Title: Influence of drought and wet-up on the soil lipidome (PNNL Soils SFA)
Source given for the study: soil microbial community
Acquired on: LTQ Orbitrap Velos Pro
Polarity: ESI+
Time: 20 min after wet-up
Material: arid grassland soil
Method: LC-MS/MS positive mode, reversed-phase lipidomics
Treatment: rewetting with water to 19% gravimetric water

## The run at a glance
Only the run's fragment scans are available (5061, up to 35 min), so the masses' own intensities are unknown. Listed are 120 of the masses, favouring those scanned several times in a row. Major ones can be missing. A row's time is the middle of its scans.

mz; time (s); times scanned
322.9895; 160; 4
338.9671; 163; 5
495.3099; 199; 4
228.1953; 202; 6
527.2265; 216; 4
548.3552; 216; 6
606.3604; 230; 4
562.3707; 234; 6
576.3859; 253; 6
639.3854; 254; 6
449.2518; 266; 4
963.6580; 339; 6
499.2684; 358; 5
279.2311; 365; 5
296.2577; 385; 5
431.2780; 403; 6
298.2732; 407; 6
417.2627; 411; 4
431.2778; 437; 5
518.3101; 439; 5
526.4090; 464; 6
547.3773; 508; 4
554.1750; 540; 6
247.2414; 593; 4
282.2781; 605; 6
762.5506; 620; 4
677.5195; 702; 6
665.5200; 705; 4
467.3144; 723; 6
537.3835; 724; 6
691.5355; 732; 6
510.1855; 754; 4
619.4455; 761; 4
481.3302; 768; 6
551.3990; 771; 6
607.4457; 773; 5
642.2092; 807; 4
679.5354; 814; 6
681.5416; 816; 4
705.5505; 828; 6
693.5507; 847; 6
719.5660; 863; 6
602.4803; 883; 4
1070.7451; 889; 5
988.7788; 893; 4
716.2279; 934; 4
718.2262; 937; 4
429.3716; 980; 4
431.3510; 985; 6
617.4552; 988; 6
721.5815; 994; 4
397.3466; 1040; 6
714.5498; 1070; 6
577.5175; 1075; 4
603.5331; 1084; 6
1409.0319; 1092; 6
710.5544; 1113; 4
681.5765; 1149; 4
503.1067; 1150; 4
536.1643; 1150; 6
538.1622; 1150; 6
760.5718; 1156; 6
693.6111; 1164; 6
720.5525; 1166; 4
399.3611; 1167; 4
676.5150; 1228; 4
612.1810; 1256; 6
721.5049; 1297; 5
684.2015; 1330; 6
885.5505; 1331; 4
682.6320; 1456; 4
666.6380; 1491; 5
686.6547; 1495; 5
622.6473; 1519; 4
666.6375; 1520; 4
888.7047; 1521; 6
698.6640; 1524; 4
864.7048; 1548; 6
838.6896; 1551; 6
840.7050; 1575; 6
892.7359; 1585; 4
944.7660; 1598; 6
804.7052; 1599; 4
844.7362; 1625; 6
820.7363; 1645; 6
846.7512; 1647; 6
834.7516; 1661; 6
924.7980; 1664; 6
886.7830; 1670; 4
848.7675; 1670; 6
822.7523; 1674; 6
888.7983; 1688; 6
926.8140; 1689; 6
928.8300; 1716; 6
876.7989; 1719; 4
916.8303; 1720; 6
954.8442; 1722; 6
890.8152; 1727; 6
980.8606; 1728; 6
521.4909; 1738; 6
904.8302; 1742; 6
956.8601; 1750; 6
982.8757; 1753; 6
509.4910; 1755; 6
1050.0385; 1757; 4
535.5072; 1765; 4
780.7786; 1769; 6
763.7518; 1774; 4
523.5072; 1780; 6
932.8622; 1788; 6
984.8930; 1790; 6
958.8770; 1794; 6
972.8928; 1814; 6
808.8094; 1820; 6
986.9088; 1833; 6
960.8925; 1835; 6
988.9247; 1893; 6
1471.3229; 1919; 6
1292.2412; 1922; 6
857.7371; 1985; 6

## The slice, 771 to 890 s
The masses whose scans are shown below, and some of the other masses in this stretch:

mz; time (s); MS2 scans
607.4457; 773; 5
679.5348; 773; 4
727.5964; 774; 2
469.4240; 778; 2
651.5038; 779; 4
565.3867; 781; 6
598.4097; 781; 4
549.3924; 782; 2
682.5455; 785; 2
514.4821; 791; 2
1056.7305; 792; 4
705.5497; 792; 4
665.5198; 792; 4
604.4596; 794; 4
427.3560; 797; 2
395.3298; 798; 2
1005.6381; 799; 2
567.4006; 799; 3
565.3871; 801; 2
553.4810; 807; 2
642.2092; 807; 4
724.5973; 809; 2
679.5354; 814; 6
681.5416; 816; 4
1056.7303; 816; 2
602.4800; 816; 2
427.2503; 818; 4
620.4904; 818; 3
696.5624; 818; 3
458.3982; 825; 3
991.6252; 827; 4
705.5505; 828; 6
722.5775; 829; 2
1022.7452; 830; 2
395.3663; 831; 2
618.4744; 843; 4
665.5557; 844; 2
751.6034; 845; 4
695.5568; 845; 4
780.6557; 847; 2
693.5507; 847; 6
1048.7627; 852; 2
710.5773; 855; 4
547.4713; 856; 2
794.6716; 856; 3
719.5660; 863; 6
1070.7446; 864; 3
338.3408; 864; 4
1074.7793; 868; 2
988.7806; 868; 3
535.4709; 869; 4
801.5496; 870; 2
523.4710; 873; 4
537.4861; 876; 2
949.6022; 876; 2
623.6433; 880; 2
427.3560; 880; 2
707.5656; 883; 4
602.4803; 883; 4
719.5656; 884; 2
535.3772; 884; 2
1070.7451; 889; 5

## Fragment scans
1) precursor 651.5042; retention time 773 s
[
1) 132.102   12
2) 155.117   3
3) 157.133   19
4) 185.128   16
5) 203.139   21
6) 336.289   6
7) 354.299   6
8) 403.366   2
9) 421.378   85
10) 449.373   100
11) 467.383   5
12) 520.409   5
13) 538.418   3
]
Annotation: Low-mass fragments fit 157.133 C8H17N2O+, 132.102 C6H14NO2+. Formula candidates: C36H67N4O6+, score 0.09.

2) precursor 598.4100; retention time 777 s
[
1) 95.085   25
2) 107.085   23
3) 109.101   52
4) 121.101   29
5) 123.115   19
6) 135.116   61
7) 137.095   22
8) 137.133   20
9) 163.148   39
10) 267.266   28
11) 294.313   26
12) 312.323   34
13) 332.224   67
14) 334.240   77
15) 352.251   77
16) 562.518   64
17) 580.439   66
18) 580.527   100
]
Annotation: Low-mass fragments fit 163.148 C12H19+, 135.116 C10H15+, 121.101 C9H13+, 109.101 C8H13+, 107.085 C8H11+, 95.085 C7H11+.

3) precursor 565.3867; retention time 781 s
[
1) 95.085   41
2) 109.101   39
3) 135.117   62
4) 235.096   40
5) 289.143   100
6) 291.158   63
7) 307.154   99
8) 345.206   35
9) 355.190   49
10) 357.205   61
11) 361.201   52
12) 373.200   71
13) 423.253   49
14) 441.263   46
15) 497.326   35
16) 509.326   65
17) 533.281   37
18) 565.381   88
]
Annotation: Formula candidates: C36H53O5+, score 0.72. Under C36H53O5+: assigned product ions: 509.326 C32H45O5+, 497.326 C31H45O5+, 441.263 C27H37O5+, 423.253 C27H35O4+, 373.200 C22H29O5+, 361.201 C21H29O5+, 357.205 C22H29O4+, 355.190 C22H27O4+, 345.206 C21H29O4+, 307.154 C17H23O5+, 291.158 C17H23O4+, 289.143 C17H21O4+, 235.096 C13H15O4+, 135.117 C10H15+, 109.101 C8H13+, 95.085 C7H11+.

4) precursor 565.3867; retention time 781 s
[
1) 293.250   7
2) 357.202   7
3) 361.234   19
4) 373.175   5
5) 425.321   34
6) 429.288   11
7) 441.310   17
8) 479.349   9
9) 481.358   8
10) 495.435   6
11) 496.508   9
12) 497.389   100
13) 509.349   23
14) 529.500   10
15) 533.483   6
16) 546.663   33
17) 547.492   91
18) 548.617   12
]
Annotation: Ion formula C36H53O5+; adduct and structure open. This scan alone may not settle the call. Much of the strong signal is not assigned to this ion.

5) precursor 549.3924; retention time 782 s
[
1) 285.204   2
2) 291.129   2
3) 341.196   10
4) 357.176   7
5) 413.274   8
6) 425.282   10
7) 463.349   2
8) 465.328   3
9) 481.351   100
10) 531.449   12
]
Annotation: Ion formula probably C36H53O4+. This scan alone may not settle the call.

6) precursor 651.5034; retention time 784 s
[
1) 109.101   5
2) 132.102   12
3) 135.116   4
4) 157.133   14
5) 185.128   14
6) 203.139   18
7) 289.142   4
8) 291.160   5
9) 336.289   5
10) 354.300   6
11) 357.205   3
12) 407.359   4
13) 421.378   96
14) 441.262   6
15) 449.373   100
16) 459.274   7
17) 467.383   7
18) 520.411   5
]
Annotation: Low-mass fragments fit 157.133 C8H17N2O+, 132.102 C6H14NO2+.

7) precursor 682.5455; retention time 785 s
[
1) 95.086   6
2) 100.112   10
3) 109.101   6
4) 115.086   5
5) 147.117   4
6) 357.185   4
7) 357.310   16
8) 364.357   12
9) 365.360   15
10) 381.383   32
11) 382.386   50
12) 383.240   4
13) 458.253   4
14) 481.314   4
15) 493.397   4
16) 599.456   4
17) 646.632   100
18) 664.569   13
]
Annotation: Low-mass fragments fit 109.101 C8H13+, 100.112 C6H14N+, 95.086 C7H11+.

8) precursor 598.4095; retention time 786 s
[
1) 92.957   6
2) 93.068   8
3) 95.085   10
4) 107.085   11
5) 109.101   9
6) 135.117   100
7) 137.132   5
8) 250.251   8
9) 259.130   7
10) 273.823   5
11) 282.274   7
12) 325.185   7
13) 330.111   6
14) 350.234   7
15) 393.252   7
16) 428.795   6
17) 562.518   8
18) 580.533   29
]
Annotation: Low-mass fragments fit 137.132 C10H17+, 135.117 C10H15+, 109.101 C8H13+, 107.085 C8H11+, 95.085 C7H11+.

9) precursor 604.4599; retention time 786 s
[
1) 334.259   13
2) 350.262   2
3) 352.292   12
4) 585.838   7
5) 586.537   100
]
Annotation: Ion formula C33H66NO6S+; adduct and structure open. This scan alone may not settle the call. Much of the strong signal is not assigned to this ion.

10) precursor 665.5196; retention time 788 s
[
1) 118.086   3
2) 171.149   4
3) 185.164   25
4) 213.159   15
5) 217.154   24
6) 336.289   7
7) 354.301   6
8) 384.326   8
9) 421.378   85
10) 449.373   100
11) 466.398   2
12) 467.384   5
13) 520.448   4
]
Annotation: Ion formula probably C37H69N4O6+.
Fragment ions: 171.149 = C9H19N2O+; 185.164 = C10H21N2O+; 213.159 = C11H21N2O2+; 217.154 = C10H21N2O3+; 336.289 = C21H38NO2+; 354.301 = C21H40NO3+; 384.326 = C26H42NO+; 421.378 = C26H49N2O2+; 449.373 = C27H49N2O3+; 467.384 = C27H51N2O4+

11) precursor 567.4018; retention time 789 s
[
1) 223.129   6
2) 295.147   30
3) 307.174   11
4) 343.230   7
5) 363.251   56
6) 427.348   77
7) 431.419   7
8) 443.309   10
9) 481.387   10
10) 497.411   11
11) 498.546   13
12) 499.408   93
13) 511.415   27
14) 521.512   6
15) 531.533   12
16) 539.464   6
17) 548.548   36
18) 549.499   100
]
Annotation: Ion formula C36H55O5+; adduct and structure open. This scan alone may not settle the call. Much of the strong signal is not assigned to this ion.

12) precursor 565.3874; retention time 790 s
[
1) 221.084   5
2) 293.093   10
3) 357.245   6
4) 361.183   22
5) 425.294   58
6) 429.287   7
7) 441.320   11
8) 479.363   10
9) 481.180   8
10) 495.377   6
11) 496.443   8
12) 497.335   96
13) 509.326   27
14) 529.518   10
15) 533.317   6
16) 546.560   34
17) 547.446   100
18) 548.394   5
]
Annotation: Ion formula C36H53O5+; adduct and structure open. This scan alone may not settle the call. Much of the strong signal is not assigned to this ion.

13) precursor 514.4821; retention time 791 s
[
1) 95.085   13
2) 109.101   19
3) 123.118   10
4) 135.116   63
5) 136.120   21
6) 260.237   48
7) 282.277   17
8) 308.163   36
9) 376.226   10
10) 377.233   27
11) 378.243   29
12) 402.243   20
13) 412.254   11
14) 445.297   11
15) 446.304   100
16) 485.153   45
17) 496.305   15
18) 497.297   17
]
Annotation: Ion formula probably C31H64NO4+. This scan alone may not settle the call.

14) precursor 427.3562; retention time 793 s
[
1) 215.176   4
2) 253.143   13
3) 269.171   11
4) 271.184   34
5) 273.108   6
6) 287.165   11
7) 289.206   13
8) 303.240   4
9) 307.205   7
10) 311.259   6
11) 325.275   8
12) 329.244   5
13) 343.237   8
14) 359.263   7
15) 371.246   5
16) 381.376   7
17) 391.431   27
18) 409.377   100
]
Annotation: Ion formula C29H47O2+; adduct and structure open. This scan alone may not settle the call. Much of the strong signal is not assigned to this ion.

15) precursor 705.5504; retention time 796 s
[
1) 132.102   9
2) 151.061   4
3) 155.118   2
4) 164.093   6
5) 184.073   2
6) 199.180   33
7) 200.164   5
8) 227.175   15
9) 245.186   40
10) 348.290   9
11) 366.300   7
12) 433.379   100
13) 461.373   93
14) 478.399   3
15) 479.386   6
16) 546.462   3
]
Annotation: Low-mass fragments fit 164.093 C7H10N5+, 132.102 C6H14NO2+.

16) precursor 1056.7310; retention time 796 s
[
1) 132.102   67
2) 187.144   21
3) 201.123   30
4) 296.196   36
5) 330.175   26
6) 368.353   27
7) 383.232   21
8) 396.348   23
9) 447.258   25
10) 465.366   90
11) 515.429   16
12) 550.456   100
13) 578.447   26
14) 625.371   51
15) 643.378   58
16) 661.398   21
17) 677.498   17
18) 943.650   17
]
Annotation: Low-mass fragments fit 132.102 C6H14NO2+.

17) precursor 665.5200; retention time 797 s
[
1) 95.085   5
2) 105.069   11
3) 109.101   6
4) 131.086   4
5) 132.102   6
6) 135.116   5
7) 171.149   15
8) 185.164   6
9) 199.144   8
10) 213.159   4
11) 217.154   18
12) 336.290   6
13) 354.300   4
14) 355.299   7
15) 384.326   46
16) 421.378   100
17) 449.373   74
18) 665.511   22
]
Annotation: Ion formula probably C37H69N4O6+.
Fragment ions: 95.085 = C7H11+; 105.069 = C8H9+; 109.101 = C8H13+; 131.086 = C10H11+; 132.102 = C6H14NO2+; 135.116 = C10H15+; 171.149 = C9H19N2O+; 185.164 = C10H21N2O+; 199.144 = C10H19N2O2+; 217.154 = C10H21N2O3+; 336.290 = C21H38NO2+; 355.299 = C25H39O+; 384.326 = C26H42NO+; 421.378 = C26H49N2O2+; 449.373 = C27H49N2O3+

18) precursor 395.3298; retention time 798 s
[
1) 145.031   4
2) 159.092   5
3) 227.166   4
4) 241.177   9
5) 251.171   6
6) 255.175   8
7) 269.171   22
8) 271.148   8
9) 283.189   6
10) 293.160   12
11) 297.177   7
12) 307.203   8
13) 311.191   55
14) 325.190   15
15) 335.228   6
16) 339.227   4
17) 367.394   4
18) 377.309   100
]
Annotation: Ion formula C28H43O+; adduct and structure open. This scan alone may not settle the call. Much of the strong signal is not assigned to this ion.

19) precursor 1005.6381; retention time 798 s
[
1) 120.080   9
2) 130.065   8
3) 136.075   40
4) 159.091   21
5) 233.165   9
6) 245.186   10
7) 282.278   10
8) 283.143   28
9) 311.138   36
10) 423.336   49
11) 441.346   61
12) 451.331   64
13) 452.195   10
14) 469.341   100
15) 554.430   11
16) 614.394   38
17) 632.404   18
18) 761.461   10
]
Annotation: Low-mass fragments fit 159.091 C10H11N2+, 136.075 C8H10NO+, 130.065 C9H8N+, 120.080 C8H10N+. Commonly read as 159.091 (tryptophan immonium), 136.075 (tyrosine immonium), though other structures fit.

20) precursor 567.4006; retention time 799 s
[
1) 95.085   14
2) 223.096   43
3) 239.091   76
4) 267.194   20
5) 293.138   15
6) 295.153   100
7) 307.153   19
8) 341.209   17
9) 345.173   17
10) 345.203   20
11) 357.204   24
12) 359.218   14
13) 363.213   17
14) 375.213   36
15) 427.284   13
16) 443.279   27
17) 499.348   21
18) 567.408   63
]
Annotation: Low-mass fragments fit 95.085 C7H11+. Formula candidates: C34H56NaO5+, score 0.10.

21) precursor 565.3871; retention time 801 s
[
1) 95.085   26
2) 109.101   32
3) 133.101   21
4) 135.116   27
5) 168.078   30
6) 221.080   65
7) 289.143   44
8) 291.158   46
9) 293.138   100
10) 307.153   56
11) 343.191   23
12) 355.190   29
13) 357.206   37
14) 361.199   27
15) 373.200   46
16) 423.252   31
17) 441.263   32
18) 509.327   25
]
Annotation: Likely formula C36H52O5 ([M+H]+, ion C36H53O5+). Likely class: Prenol lipids.
Fragment ions: 95.085 = C7H11+; 109.101 = C8H13+; 133.101 = C10H13+; 135.116 = C10H15+; 168.078 = C9H12O3+•; 221.080 = C12H13O4+; 289.143 = C17H21O4+; 291.158 = C17H23O4+; 293.138 = C16H21O5+; 307.153 = C17H23O5+; 343.191 = C21H27O4+; 355.190 = C22H27O4+; 357.206 = C22H29O4+; 361.199 = C21H29O5+; 373.200 = C22H29O5+; 423.252 = C27H35O4+; 441.263 = C27H37O5+; 509.327 = C32H45O5+ (C4H8 lost)
Possible structures for C36H52O5 [M+H]+ (probability): CCC(C)C(=O)C12C(=O)C3=C(OC(C)(C)C4OC34)C(CC=C(C)C)(CC(CC=C(C)C)C1(C)CCC=C(C)C)C2=O (in silico) (0.10); CCC(C)C(=O)C12C(=O)C3(CC=C(C)CCC=C(C)C)CC(C(C4OC4(C)C)C(CC=C(C)C)(C3=O)C1=O)C2(C)C (0.04); none of these (0.86)

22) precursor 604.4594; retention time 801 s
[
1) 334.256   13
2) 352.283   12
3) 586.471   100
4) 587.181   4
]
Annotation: Ion formula C33H66NO6S+; adduct and structure open. This scan alone may not settle the call. Much of the strong signal is not assigned to this ion.

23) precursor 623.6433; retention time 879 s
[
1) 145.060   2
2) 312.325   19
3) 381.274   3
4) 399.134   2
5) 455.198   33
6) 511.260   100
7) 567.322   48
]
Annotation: Ion formula probably C40H83N2O2+. This scan alone may not settle the call. Much of the strong signal is not assigned to this ion.

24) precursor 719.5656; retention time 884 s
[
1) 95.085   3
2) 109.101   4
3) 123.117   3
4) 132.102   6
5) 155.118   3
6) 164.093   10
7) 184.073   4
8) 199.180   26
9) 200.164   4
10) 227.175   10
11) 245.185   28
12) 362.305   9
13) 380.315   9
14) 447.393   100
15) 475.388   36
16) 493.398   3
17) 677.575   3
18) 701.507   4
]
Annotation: Low-mass fragments fit 164.093 C7H10N5+, 132.102 C6H14NO2+. Formula candidates: C41H75N4O6+, score 0.14; C39H80N2O7P+, score 0.10.

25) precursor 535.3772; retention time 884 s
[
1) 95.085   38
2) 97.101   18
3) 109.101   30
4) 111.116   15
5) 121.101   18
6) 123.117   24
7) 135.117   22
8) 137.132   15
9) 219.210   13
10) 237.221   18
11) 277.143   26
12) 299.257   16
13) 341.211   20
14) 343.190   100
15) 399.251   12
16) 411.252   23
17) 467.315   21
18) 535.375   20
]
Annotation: Ion formula probably C35H51O4+.
Fragment ions: 95.085 = C7H11+; 97.101 = C7H13+; 109.101 = C8H13+; 111.116 = C8H15+; 121.101 = C9H13+; 123.117 = C9H15+; 135.117 = C10H15+; 137.132 = C10H17+; 219.210 = C16H27+; 237.221 = C16H29O+; 277.143 = C16H21O4+; 299.257 = C18H35O3+; 341.211 = C22H29O3+; 343.190 = C21H27O4+; 399.251 = C25H35O4+; 411.252 = C26H35O4+; 467.315 = C30H43O4+ (C5H8 lost); 535.375 = precursor

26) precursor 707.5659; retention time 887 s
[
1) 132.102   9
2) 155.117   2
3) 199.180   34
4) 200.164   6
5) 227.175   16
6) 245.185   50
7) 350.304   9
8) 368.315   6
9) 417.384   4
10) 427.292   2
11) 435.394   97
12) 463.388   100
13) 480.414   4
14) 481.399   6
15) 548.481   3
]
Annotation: Low-mass fragments fit 132.102 C6H14NO2+. Formula candidates: C38H80N2O7P+, score 0.09.

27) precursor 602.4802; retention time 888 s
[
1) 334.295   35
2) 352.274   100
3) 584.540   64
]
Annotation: Ion formula probably C34H68NO5S+. This scan alone may not settle the call. Much of the strong signal is not assigned to this ion.

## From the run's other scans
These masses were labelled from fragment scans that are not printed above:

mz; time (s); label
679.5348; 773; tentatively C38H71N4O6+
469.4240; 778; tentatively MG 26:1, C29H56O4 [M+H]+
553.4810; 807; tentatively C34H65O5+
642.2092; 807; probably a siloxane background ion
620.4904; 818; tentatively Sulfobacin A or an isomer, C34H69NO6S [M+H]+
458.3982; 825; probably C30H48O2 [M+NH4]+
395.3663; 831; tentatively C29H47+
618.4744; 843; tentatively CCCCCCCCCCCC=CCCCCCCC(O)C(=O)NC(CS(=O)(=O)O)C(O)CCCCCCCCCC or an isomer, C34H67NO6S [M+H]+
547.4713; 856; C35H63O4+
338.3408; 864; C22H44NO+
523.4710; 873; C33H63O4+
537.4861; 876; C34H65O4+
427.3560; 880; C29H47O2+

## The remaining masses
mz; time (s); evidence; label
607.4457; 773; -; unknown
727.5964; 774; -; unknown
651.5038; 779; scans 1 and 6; unknown
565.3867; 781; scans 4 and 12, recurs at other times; probably C36H53O5+ (the spectrum may be mixed) (perhaps background, or a peak's tail)
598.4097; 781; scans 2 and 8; unknown
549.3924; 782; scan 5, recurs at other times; tentatively C36H53O4+ (perhaps background, or a peak's tail)
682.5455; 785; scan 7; unknown
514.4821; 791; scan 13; tentatively C31H64NO4+
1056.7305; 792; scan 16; unknown
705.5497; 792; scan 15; unknown
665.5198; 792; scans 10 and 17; tentatively C37H69N4O6+
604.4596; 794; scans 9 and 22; probably C33H66NO6S+ (the spectrum may be mixed)
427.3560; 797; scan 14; probably C29H47O2+ (the spectrum may be mixed)
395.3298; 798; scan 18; probably C28H43O+ (the spectrum may be mixed)
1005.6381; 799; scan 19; unknown
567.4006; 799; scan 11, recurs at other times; probably C36H55O5+ (the spectrum may be mixed) (perhaps background, or a peak's tail)
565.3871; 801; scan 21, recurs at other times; probably C36H52O5 [M+H]+ (perhaps background, or a peak's tail)
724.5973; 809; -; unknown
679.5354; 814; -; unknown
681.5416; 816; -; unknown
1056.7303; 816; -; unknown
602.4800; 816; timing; probably [M+H-H2O]+ of the molecule that gives 620.4904 (tentatively Sulfobacin A or an isomer)
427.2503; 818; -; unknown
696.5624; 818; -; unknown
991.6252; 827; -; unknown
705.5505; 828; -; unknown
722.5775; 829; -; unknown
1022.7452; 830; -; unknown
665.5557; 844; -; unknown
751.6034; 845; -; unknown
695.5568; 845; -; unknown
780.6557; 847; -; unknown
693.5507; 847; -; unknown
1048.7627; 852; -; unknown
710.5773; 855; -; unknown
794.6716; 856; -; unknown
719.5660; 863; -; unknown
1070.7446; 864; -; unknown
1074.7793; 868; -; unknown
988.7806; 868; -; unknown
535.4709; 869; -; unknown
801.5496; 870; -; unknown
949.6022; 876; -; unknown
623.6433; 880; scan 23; tentatively C40H83N2O2+ (the spectrum may be mixed)
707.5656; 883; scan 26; unknown
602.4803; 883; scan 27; tentatively C34H68NO5S+ (the spectrum may be mixed)
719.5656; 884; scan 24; unknown
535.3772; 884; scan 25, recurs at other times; tentatively C35H51O4+ (perhaps background, or a peak's tail)
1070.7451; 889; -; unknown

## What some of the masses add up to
- At 818 s, 2 masses probably come from one molecule, tentatively Sulfobacin A or an isomer (C34H69NO6S): 620.4904 [M+H]+ and 602.4800 [M+H-H2O]+.